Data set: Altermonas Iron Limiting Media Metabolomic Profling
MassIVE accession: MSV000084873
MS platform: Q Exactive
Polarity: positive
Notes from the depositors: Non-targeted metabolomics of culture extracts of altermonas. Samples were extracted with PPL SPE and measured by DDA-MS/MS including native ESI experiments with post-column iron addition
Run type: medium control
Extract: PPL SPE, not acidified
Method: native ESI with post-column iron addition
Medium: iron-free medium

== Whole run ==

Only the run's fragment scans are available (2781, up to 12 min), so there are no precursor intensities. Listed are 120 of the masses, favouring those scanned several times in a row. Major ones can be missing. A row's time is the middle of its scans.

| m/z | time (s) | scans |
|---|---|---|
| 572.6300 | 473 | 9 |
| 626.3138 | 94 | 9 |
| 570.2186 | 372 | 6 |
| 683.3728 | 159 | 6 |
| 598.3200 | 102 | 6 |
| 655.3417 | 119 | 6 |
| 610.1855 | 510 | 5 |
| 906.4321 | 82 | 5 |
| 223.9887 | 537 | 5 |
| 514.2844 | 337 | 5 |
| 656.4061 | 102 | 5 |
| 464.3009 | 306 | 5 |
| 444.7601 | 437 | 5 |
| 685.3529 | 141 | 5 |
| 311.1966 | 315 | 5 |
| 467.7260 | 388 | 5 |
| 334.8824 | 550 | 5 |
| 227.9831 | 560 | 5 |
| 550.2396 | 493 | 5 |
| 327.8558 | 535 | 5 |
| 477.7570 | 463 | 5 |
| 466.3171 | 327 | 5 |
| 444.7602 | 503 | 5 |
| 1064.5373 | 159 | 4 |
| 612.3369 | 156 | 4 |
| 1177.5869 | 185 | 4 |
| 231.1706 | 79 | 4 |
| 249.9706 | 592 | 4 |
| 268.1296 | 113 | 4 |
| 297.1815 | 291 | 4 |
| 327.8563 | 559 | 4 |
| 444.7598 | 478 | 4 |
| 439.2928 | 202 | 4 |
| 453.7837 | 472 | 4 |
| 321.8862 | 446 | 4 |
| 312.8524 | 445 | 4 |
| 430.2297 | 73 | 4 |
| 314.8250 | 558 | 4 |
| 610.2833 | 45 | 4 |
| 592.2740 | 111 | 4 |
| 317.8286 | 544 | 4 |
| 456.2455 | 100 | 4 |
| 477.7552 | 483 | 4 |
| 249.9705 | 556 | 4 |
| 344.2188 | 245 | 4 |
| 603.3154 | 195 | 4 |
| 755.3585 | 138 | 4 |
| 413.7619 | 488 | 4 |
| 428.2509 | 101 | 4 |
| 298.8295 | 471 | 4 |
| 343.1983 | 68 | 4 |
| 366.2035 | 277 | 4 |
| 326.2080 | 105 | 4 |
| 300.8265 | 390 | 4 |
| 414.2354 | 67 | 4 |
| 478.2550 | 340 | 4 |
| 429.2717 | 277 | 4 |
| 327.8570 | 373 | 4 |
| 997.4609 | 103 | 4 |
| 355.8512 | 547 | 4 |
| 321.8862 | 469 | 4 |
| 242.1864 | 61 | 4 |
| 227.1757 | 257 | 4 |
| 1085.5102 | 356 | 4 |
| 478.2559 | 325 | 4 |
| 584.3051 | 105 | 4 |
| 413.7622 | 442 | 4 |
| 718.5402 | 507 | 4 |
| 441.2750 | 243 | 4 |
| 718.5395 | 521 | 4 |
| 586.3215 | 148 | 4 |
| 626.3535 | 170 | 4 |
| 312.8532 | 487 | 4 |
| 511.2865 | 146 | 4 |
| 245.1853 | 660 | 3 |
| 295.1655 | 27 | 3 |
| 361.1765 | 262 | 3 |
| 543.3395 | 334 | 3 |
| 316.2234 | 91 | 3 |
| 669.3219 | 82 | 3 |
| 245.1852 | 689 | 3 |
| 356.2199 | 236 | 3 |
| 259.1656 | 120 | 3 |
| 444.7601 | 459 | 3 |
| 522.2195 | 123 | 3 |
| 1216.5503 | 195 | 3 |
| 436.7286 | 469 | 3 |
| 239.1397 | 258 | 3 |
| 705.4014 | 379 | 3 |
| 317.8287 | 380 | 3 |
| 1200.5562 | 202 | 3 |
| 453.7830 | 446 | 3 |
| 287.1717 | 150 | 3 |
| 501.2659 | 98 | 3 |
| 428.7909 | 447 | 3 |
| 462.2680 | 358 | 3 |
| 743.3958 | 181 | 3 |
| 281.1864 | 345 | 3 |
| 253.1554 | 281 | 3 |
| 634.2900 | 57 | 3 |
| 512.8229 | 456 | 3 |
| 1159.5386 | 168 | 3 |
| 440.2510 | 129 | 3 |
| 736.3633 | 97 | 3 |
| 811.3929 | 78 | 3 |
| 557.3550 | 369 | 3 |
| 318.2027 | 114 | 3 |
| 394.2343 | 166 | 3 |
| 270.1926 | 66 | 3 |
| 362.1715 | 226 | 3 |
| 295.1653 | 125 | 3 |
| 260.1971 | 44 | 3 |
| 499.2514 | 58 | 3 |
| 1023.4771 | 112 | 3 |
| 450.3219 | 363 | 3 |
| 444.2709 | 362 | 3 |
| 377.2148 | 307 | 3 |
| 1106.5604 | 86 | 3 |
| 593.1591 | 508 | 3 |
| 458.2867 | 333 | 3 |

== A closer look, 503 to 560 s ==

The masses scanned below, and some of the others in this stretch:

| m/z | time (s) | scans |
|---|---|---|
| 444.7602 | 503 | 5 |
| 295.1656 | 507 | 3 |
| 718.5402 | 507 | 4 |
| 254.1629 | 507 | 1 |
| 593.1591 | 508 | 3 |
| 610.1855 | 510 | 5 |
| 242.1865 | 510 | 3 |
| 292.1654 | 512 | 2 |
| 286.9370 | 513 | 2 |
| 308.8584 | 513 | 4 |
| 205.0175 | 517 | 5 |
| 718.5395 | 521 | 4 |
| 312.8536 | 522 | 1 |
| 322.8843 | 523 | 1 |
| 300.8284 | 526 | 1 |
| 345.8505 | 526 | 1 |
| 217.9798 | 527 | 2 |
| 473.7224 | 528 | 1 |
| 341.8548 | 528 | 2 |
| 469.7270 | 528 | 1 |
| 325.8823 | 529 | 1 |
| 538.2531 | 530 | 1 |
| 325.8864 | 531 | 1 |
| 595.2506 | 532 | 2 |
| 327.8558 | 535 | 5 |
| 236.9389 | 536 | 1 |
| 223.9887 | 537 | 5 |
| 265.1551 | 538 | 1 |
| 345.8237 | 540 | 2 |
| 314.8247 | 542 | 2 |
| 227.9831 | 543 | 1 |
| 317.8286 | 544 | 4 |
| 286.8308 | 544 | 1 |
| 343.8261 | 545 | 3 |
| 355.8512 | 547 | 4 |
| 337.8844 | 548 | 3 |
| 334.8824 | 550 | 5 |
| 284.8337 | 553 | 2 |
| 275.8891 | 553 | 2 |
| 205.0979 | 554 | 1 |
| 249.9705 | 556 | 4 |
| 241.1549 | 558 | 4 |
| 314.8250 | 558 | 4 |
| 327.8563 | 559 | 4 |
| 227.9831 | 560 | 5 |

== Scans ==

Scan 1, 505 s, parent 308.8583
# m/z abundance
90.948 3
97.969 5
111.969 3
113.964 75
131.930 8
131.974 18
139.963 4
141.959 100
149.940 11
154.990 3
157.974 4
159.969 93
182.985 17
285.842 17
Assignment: Likely inorganic or metal-containing ion.

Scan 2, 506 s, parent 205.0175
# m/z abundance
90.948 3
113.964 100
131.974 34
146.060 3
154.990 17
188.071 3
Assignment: Likely inorganic or metal-containing ion.

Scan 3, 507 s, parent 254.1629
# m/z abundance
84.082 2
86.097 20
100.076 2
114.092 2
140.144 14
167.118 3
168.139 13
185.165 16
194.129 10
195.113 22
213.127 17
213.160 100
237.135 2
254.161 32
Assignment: Best ion formula, uncertain: C11H20N5O2+.

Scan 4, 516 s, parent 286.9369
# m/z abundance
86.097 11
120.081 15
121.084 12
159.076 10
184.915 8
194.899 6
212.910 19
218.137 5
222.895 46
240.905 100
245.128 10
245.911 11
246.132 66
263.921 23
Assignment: Low-mass fragments fit 86.097 C5H12N+.

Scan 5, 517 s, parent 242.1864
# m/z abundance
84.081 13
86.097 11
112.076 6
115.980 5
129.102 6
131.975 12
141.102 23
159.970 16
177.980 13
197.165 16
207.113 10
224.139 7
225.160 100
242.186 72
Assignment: C12H24N3O2+; most likely C12H23N3O2 as [M+H]+. No structure assigned.
Candidates for C12H23N3O2 [M+H]+, with the chance of each: 0.22 3-(4-aminobutyl)-6-(2-methylpropyl)piperazine-2,5-dione, CC(C)CC1NC(=O)C(CCCCN)NC1=O; 0.10 3-(4-aminobutyl)-6-[(2S)-butan-2-yl]piperazine-2,5-dione, CCC(C)C1NC(=O)C(CCCCN)NC1=O (in silico); 0.68 something else
Peak assignments: 84.081: C5H10N+; 86.097: C5H12N+; 112.076: C6H10NO+; 129.102: C6H13N2O+; 141.102: C7H13N2O+; 197.165: C11H21N2O+; 225.160: C12H21N2O2+; 242.186: C12H24N3O2+ precursor

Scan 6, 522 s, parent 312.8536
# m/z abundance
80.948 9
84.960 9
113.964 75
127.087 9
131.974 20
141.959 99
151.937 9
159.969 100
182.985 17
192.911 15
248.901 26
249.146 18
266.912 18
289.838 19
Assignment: Likely inorganic or metal-containing ion.

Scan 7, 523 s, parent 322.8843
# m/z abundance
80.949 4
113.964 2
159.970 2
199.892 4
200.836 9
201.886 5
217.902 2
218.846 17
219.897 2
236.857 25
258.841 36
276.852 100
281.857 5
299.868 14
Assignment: Likely inorganic or metal-containing ion.

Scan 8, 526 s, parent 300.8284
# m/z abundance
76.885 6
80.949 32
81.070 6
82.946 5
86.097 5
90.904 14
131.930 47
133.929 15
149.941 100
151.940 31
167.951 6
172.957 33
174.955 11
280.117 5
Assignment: Likely inorganic or metal-containing ion.

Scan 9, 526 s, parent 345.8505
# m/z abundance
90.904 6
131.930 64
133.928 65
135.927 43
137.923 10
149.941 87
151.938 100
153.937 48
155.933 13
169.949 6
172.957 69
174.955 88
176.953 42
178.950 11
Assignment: Likely inorganic or metal-containing ion.

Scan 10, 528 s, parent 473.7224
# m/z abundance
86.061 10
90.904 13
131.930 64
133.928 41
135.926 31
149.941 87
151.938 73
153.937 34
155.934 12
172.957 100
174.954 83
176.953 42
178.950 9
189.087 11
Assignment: Likely inorganic or metal-containing ion.

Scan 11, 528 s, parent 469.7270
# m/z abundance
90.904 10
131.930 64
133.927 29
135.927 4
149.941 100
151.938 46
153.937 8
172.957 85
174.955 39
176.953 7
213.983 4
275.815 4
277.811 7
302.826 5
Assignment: Likely inorganic or metal-containing ion.

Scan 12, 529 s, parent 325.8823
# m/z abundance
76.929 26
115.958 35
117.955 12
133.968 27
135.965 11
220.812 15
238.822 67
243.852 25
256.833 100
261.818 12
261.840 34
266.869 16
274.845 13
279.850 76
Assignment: Likely inorganic or metal-containing ion.

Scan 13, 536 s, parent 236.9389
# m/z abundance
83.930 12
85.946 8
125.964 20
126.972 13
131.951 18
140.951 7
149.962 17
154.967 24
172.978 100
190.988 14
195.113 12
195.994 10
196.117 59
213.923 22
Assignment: Likely inorganic or metal-containing ion.

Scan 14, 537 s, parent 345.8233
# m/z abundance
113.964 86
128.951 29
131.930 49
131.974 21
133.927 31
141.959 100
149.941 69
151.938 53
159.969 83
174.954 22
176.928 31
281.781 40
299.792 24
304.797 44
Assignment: Likely inorganic or metal-containing ion.

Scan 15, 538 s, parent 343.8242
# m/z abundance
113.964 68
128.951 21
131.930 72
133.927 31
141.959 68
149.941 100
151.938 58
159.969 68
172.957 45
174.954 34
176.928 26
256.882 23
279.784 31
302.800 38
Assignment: Likely inorganic or metal-containing ion.

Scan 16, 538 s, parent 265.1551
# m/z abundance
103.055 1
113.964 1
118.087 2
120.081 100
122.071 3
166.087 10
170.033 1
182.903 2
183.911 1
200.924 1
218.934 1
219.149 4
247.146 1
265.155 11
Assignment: Likely Phenylalanylvaline, CC(C)C(NC(=O)C(N)Cc1ccccc1)C(=O)O or a close isomer (C14H20N2O3, [M+H]+). Likely class: Carboxylic acids and derivatives.
Candidates for C14H20N2O3 [M+H]+, with the chance of each: 0.40 Phenylalanylvaline, CC(C)C(NC(=O)C(N)Cc1ccccc1)C(=O)O; 0.60 something else
Peak assignments: 120.081: C8H10N+; 166.087: C9H12NO2+; 219.149: C13H19N2O+; 265.155: C14H21N2O3+ precursor

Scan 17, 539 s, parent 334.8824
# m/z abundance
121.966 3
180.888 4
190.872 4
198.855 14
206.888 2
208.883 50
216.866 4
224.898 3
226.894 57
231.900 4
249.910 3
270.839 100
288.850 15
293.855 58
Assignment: Likely inorganic or metal-containing ion.

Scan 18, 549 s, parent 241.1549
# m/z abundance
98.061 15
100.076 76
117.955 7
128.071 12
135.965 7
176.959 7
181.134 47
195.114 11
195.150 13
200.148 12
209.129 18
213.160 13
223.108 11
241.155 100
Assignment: C12H21N2O3+; most likely C12H20N2O3 as [M+H]+. No structure assigned. Likely class: Carboxylic acids and derivatives.
Candidates for C12H20N2O3 [M+H]+, with the chance of each: 0.21 Gallaecimonamide B, COC12CCCN1C(=O)C(CC(C)C)NC2=O; 0.13 Methylcordysinin A, COC1CCC2C(=O)NC(CC(C)C)C(=O)N12; 0.66 something else
Peak assignments: 98.061: C5H8NO+; 100.076: C5H10NO+; 128.071: C6H10NO2+; 181.134: C10H17N2O+; 195.114: C10H15N2O2+; 195.150: C11H19N2O+; 209.129: C11H17N2O2+; 213.160: C11H21N2O2+; 241.155: C12H21N2O3+ precursor

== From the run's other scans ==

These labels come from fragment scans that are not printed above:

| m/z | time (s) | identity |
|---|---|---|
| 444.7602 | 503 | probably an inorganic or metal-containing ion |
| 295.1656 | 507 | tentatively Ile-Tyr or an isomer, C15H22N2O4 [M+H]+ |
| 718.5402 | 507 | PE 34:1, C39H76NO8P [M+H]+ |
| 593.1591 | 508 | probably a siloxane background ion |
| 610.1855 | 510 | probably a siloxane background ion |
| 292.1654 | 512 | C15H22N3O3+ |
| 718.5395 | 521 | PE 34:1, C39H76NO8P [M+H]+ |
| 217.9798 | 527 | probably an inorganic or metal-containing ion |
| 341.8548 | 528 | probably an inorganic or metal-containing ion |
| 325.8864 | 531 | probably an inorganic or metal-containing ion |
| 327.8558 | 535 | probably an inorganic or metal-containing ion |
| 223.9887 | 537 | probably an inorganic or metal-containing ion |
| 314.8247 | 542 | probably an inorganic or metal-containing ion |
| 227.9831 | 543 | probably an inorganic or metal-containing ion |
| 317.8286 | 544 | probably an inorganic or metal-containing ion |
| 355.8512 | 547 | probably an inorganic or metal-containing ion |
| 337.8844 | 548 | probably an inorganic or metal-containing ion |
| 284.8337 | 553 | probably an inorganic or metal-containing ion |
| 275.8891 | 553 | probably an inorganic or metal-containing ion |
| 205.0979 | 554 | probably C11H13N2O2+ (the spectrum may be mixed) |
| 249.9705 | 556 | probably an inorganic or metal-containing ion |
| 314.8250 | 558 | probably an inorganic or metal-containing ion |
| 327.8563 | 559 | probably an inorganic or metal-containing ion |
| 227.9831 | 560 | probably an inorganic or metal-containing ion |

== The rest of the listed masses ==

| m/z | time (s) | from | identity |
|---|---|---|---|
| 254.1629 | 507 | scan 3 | tentatively C11H20N5O2+ |
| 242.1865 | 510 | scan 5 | probably C12H23N3O2 [M+H]+ |
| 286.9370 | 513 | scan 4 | unknown |
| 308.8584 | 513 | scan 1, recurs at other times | probably an inorganic or metal-containing ion (perhaps background, or a peak's tail) |
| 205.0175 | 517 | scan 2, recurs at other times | probably an inorganic or metal-containing ion (perhaps background, or a peak's tail) |
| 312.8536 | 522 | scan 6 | probably an inorganic or metal-containing ion |
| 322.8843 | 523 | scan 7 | probably an inorganic or metal-containing ion |
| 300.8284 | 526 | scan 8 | probably an inorganic or metal-containing ion |
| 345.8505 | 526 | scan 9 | probably an inorganic or metal-containing ion |
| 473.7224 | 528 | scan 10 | probably an inorganic or metal-containing ion |
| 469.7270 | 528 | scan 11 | probably an inorganic or metal-containing ion |
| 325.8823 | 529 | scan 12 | probably an inorganic or metal-containing ion |
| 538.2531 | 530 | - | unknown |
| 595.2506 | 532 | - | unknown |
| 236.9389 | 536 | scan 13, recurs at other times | probably an inorganic or metal-containing ion (perhaps background, or a peak's tail) |
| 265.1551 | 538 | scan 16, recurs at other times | likely Phenylalanylvaline or an isomer, C14H20N2O3 [M+H]+ (perhaps background, or a peak's tail) |
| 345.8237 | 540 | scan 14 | probably an inorganic or metal-containing ion |
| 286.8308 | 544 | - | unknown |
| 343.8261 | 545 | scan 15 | probably an inorganic or metal-containing ion |
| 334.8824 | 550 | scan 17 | probably an inorganic or metal-containing ion |
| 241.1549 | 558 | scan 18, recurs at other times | probably C12H20N2O3 [M+H]+ (perhaps background, or a peak's tail) |